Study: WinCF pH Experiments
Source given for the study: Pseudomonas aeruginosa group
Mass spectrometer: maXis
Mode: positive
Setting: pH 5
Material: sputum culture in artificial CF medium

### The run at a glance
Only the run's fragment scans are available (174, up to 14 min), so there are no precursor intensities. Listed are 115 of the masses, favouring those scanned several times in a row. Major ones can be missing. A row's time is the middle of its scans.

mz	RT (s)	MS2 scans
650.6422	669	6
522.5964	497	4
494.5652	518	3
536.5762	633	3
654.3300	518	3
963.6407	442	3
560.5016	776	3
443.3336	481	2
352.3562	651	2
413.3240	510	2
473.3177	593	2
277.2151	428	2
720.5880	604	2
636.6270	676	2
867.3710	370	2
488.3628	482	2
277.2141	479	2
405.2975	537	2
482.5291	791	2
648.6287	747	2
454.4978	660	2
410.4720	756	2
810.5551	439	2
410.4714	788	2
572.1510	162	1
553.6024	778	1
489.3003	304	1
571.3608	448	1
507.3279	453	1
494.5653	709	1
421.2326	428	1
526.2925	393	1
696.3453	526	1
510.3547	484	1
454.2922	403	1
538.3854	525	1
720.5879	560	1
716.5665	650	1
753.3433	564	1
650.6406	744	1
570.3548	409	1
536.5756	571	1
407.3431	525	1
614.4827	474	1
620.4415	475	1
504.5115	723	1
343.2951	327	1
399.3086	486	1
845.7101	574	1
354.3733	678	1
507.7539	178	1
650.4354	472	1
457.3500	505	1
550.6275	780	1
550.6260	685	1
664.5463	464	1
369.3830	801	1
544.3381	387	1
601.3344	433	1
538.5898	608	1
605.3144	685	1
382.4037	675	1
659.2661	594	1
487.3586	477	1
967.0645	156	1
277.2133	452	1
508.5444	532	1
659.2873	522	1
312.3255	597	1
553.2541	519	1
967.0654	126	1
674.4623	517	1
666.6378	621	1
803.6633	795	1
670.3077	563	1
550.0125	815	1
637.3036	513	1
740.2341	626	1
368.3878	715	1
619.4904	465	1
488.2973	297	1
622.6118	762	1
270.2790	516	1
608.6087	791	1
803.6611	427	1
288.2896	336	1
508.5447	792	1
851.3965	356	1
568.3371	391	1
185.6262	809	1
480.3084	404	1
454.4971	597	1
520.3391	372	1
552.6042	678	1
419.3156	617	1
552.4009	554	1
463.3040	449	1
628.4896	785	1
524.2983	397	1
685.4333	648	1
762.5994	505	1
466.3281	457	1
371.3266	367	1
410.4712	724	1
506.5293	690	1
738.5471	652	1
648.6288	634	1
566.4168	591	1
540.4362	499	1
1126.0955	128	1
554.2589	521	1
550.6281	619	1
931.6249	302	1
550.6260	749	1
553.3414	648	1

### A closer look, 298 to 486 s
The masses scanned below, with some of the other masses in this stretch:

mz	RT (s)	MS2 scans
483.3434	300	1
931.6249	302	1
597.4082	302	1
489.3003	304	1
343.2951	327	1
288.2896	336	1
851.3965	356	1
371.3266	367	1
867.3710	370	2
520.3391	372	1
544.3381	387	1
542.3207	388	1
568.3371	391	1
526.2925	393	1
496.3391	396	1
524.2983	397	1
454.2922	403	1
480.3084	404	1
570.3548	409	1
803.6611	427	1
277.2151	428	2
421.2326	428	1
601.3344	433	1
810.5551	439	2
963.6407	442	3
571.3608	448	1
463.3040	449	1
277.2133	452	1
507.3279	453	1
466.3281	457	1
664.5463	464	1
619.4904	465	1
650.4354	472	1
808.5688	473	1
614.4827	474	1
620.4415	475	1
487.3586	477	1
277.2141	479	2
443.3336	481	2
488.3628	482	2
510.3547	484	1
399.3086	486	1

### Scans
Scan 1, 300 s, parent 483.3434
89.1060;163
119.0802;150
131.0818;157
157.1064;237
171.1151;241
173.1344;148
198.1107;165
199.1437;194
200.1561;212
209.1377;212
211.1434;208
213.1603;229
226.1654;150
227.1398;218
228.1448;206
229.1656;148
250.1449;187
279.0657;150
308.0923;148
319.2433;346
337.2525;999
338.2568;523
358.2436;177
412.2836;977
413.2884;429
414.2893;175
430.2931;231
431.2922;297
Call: [M+NH4]+ of C26H43NO6: glycocholic acid, CC(CCC(=O)NCC(=O)O)C1CCC2C3C(O)CC4CC(O)CCC4(C)C3CC(O)C12C, or an isomer much like it. Estimated probability 0.97. Likely class: Steroids and steroid derivatives.
Chance of each structure for C26H43NO6 [M+NH4]+: glycocholic acid, CC(CCC(=O)NCC(=O)O)C1CCC2C3C(O)CC4CC(O)CCC4(C)C3CC(O)C12C: 0.27; CC(CCC(=O)NCC(=O)O)C1CCC2C3CC(O)C4CC(O)CCC4(C)C3CC(O)C12C: 0.13; CC(CCC(=O)NCC(=O)O)C1CCC2C3(O)CCC4CC(O)CCC4(C)C3CC(O)C12C: 0.12; glycohyocholic acid, CC(CCC(=O)NCC(=O)O)C1CCC2C3C(O)C(O)C4CC(O)CCC4(C)C3CCC12C: 0.05; other: 0.43
Assigned peaks: 131.0818 C5H11N2O2+; 199.1437 C10H19N2O2+; 200.1561 C15H20+•; 209.1377 C9H21O5+; 211.1434 C11H19N2O2+; 213.1603 C11H21N2O2+; 227.1398 C11H19N2O3+; 250.1449 C14H20NO3+; 319.2433 C24H31+; 337.2525 C24H33O+; 338.2568 C19H34N2O3+•; 412.2836 C26H38NO3+; 430.2931 C26H40NO4+; 431.2922 C25H39N2O4+

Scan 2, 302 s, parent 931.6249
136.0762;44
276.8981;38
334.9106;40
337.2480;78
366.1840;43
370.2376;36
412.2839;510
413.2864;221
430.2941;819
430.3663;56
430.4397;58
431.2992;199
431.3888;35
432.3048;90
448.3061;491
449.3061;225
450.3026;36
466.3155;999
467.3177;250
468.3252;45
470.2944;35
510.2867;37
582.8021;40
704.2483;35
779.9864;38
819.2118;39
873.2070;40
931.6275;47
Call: Comes out with scan 1, and the two masses fit one molecule, C26H43NO6, as [M+NH4]+ there and [2M+H]+ here. The ion is then C52H87N2O12+.
Assigned peaks: 136.0762 C8H10NO+; 337.2480 C19H33N2O3+; 366.1840 C26H24NO+; 412.2839 C26H38NO3+; 430.2941 C26H40NO4+; 430.3663 C28H48NO2+; 430.4397 C30H56N+; 448.3061 C26H42NO5+; 449.3061 C30H41O3+; 466.3155 C26H44NO6+; 468.3252 C33H42NO+; 931.6275 precursor

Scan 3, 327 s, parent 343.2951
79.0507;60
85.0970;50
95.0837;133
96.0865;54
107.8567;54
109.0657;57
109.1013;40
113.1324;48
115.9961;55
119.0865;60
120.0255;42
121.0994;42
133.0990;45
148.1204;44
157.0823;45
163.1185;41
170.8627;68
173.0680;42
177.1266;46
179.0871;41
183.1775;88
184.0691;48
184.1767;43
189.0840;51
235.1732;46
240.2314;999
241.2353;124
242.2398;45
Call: The ion is C19H39N2O3+. Estimated probability 1.00. Likely class: Carboxylic acids and derivatives.
Assigned peaks: 109.0657 C7H9O+; 109.1013 C8H13+; 113.1324 C8H17+; 177.1266 C12H17O+; 240.2314 C15H30NO+

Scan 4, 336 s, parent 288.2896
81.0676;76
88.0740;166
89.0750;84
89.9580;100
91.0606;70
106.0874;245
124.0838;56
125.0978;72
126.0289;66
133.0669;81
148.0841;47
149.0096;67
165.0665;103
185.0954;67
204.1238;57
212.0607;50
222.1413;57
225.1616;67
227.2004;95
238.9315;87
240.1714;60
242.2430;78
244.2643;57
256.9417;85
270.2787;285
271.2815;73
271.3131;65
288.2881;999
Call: The ion is C17H38NO2+.

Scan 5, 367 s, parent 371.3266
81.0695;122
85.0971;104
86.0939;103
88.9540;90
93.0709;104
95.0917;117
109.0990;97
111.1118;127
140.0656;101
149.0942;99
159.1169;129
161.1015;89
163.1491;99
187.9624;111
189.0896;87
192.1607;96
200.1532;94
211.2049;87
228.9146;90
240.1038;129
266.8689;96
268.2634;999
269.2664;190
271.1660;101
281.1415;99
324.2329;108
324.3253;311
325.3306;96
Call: Tentative composition C21H43N2O3+.

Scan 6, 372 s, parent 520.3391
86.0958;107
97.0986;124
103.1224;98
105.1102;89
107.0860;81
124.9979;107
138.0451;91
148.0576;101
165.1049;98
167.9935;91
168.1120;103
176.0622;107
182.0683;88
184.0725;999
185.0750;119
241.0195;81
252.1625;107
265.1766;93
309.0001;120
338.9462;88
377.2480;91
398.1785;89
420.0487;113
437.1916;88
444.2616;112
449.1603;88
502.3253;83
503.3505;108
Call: C26H51NO7P+; most likely C26H50NO7P as [M+H]+. No structure assigned. Estimated probability 0.82. Likely class: Glycerophospholipids.
Assigned peaks: 86.0958 C5H12N+; 107.0860 C8H11+; 184.0725 C5H15NO4P+; 444.2616 C23H41O6P+•; 502.3253 C26H49NO6P+

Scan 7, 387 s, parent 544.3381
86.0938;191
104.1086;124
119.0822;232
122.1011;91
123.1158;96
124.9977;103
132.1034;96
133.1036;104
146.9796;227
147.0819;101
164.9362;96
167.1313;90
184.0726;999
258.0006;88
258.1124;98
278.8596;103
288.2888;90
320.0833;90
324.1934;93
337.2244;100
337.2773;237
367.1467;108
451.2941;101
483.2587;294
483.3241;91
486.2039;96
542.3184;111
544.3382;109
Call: Tentative composition C28H51NO7P+.

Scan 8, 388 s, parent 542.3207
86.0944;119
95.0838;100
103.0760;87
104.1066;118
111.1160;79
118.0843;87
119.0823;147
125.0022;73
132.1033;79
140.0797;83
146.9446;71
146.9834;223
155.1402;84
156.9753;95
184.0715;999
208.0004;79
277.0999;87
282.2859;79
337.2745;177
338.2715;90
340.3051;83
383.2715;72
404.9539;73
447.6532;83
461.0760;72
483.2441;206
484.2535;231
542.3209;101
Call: Tentative composition C26H50NNaO7P+. Estimated probability 0.58. Likely class: Glycerophospholipids.
Assigned peaks: 103.0760 C5H11O2+; 104.1066 C5H14NO+; 111.1160 C8H15+; 146.9446 CHNaO5P+; 146.9834 C4H4O4P+; 337.2745 C21H37O3+; 383.2715 C22H40O3P+; 542.3209 precursor

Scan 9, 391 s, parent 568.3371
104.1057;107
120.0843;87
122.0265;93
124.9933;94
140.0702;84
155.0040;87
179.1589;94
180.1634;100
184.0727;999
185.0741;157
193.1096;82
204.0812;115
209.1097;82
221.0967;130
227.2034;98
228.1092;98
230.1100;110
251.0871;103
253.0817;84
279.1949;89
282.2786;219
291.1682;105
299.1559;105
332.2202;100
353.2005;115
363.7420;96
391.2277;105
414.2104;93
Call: Tentatively the lipid LPC 22:6 (C30H50NO7P, [M+H]+). Estimated probability 0.52.
Assigned peaks: 140.0702 C7H10NO2+; 184.0727 C5H15NO4P+; 204.0812 C15H10N+; 221.0967 C16H13O+; 253.0817 C9H18O6P+; 279.1949 C17H27O3+; 282.2786 C18H36NO+; 332.2202 C20H30NO3+; 391.2277 C22H34NO3P+•

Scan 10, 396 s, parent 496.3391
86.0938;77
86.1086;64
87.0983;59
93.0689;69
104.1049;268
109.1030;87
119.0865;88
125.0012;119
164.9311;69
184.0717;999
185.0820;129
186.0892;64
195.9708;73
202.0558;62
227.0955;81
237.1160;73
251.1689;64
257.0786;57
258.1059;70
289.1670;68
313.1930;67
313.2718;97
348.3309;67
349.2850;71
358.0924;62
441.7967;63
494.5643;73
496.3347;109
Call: The ion is C24H51NO7P+. Estimated probability 1.00. Likely class: Glycerophospholipids.
Assigned peaks: 93.0689 C7H9+; 186.0892 C5H17NO4P+; 257.0786 C8H18O7P+; 313.2718 C19H37O3+; 349.2850 C19H42O3P+; 496.3347 precursor

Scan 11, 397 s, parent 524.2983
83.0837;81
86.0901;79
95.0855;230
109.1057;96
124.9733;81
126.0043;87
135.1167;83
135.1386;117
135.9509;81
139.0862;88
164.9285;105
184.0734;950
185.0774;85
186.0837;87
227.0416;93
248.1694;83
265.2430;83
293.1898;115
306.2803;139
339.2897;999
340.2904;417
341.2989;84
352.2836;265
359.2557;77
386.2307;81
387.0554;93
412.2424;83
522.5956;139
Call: C24H47NO9P+; most likely C24H46NO9P as [M+H]+. No structure assigned. Estimated probability 0.82.
Assigned peaks: 95.0855 C7H11+; 135.1167 C10H15+; 184.0734 C5H15NO4P+; 306.2803 C20H36NO+; 339.2897 C21H39O3+; 352.2836 C21H38NO3+; 359.2557 C23H35O3+

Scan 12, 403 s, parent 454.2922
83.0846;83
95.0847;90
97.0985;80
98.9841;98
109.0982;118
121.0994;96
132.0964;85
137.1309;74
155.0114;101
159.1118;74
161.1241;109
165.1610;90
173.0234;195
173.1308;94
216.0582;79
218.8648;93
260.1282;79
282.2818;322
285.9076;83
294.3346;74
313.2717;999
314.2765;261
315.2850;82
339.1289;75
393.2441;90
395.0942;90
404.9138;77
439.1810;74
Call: [M+H]+ of LPE 16:0, C21H44NO7P (rule-based lipid annotation).
Assigned peaks: 83.0846 C6H11+; 95.0847 C7H11+; 98.9841 H4O4P+; 313.2717 C19H37O3+

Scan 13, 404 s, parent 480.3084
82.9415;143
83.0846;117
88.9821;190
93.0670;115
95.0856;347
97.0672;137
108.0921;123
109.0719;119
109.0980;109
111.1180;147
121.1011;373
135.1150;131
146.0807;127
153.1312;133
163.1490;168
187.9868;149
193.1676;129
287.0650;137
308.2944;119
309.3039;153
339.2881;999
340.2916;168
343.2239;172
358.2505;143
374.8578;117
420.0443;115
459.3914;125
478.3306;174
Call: lysophosphatidylethanolamine; LPE 18:1; C23H46NO7P; [M+H]+.
Assigned peaks: 83.0846 C6H11+; 95.0856 C7H11+; 121.1011 C9H13+; 146.0807 C6H12NO3+; 163.1490 C12H19+; 187.9868 C6H5O5P+•; 308.2944 C20H38NO+; 339.2881 C21H39O3+; 343.2239 C15H36O6P+; 358.2505 C19H37NO3P+

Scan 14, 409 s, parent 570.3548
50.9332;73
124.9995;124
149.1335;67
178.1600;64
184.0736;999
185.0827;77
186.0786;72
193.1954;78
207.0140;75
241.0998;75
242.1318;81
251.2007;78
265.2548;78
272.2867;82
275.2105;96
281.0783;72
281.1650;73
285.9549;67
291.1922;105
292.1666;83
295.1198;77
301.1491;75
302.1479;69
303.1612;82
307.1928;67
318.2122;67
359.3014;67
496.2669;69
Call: Tentatively the lipid LPC 22:5 (C30H52NO7P, [M+H]+). Estimated probability 0.58.
Assigned peaks: 124.9995 C2H6O4P+; 184.0736 C5H15NO4P+; 193.1954 C14H25+; 251.2007 C16H27O2+; 281.0783 C10H18O7P+; 292.1666 C13H27NO4P+

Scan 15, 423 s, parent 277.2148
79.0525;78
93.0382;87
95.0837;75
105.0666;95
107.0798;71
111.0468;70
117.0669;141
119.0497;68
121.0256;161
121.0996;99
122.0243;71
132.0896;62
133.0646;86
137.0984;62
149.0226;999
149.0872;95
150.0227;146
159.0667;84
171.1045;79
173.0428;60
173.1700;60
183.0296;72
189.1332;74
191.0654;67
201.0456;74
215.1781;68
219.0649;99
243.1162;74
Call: Tentative composition C18H29O2+. A better scan would help confirm this. Some main peaks are unassigned, so the spectrum may be mixed.

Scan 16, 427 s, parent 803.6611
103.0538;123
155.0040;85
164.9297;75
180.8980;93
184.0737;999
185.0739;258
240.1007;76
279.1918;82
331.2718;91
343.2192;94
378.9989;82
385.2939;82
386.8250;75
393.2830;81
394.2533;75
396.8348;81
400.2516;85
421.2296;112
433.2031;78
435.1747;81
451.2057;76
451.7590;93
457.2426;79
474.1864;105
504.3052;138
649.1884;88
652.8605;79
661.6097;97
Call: Tentative composition C45H92N2O7P+.
Assigned peaks: 103.0538 C8H7+; 184.0737 C5H15NO4P+

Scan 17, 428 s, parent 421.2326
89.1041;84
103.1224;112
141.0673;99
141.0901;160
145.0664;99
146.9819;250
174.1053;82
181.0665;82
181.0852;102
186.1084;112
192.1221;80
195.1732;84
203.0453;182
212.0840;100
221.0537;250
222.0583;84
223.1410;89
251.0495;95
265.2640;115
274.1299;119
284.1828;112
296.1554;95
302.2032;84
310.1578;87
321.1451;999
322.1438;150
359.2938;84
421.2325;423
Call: Tentatively Tri(butoxyethyl)phosphate, CCCCOCCOP(=O)(OCCOCCCC)OCCOCCCC (C18H39O7P, [M+Na]+). Estimated probability 0.61. Likely class: Organic phosphoric acids and derivatives.
Chance of each structure for C18H39O7P [M+Na]+: Tri(butoxyethyl)phosphate, CCCCOCCOP(=O)(OCCOCCCC)OCCOCCCC: 0.66; other: 0.34
Assigned peaks: 141.0901 C8H13O2+; 146.9819 C2H5NaO4P+; 181.0852 C10H13O3+; 195.1732 C13H23O+; 221.0537 C6H15NaO5P+; 321.1451 C12H27NaO6P+; 421.2325 precursor

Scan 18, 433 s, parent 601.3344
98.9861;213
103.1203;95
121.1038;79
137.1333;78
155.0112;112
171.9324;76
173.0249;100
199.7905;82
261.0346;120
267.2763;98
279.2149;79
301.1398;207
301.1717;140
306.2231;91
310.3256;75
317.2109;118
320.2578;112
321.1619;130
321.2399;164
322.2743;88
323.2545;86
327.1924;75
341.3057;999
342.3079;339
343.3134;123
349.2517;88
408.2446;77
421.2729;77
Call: Tentatively the lipid LPI 18:0 (C27H53O12P, [M+H]+). Estimated probability 0.65.
Assigned peaks: 137.1333 C10H17+; 155.0112 C3H8O5P+; 279.2149 C14H31O5+; 301.1398 C11H26O7P+; 317.2109 C20H29O3+; 321.2399 C20H33O3+; 327.1924 C14H32O6P+; 341.3057 C21H41O3+; 349.2517 C18H38O4P+; 421.2729 C21H42O6P+

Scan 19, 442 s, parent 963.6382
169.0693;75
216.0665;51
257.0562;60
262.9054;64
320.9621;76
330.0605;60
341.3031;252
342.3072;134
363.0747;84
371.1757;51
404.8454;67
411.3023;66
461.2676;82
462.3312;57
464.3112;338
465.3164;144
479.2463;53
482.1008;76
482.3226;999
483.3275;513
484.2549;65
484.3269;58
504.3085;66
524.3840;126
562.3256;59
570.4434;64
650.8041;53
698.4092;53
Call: The ion is C46H97N2O14P2+. A better scan would help confirm this. Estimated probability 0.92.
Assigned peaks: 216.0665 C12H10NO3+; 341.3031 C21H41O3+; 462.3312 C24H49NO5P+; 464.3112 C23H47NO6P+; 482.3226 C23H49NO7P+; 562.3256 C24H54NO9P2+; 570.4434 C29H66NO5P2+

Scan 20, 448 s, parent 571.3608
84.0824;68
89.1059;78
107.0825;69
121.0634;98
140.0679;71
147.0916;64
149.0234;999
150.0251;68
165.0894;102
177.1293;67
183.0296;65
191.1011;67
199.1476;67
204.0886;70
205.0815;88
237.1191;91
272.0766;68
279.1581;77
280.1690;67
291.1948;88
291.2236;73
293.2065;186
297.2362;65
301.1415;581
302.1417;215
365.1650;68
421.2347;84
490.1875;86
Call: Small ions: 147.0916 C9H11N2+.

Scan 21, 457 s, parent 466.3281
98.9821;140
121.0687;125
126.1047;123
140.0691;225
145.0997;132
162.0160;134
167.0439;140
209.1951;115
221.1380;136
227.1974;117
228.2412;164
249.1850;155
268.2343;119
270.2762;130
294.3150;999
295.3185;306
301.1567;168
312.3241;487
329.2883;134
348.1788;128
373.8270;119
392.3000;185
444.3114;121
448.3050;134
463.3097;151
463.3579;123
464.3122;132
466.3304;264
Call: The ion is C23H49NO6P+. A better scan would help confirm this.

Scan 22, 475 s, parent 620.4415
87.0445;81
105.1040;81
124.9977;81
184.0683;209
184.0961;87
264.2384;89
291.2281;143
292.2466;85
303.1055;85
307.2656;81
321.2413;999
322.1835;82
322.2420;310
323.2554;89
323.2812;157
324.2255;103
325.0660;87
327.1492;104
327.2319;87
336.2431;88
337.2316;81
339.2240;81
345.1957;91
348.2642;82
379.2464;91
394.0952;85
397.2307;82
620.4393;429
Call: Small ions: 87.0445 C4H7O2+.

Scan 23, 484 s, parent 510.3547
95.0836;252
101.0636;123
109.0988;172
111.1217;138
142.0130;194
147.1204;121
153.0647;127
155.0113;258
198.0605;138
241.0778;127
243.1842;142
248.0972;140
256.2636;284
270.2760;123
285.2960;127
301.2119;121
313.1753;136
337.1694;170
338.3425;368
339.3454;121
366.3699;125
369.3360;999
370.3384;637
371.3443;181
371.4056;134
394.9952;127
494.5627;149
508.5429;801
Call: [M+H]+ of LPE 20:0, C25H52NO7P (rule-based lipid annotation). Branching and the place of the chain on the backbone are not determined.
Assigned peaks: 142.0130 C5H4NO4+; 256.2636 C16H34NO+; 313.1753 C13H30O6P+; 338.3425 C22H44NO+; 369.3360 C23H45O3+

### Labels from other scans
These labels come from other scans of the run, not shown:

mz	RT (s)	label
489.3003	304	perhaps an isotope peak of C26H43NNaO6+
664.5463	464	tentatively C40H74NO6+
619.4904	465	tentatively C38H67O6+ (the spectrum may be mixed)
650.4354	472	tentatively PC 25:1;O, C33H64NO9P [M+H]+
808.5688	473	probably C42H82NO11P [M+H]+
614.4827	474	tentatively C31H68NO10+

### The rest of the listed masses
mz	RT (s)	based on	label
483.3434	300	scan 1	glycocholic acid or an isomer, C26H43NO6 [M+NH4]+
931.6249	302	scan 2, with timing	probably [2M+H]+ of the molecule that gives 483.3434 (glycocholic acid or an isomer)
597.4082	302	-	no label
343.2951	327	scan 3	C19H39N2O3+
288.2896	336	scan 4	probably C17H38NO2+
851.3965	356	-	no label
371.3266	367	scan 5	tentatively C21H43N2O3+
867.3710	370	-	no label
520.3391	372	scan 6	probably C26H50NO7P [M+H]+
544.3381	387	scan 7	tentatively C28H51NO7P+
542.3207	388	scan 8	tentatively C26H50NNaO7P+
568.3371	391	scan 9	tentatively LPC 22:6, C30H50NO7P [M+H]+
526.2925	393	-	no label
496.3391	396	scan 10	C24H51NO7P+
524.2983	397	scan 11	probably C24H46NO9P [M+H]+
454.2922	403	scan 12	LPE 16:0, C21H44NO7P [M+H]+
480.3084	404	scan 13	LPE 18:1, C23H46NO7P [M+H]+
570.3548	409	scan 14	tentatively LPC 22:5, C30H52NO7P [M+H]+
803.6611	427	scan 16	tentatively C45H92N2O7P+
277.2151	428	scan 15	tentatively C18H29O2+ (the spectrum may be mixed)
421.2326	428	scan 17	tentatively Tri(butoxyethyl)phosphate, C18H39O7P [M+Na]+, usually a lab contaminant
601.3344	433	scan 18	tentatively LPI 18:0, C27H53O12P [M+H]+
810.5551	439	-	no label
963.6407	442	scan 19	probably C46H97N2O14P2+
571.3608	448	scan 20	no label
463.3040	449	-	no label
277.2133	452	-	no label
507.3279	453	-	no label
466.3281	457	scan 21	probably C23H49NO6P+
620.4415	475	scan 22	no label
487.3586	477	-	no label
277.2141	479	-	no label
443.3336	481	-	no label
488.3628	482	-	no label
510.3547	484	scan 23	LPE 20:0, C25H52NO7P [M+H]+
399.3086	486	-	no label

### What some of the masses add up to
- At 300 s, 2 masses probably come from one molecule, glycocholic acid or an isomer (C26H43NO6): 483.3434 [M+NH4]+ and 931.6249 [2M+H]+.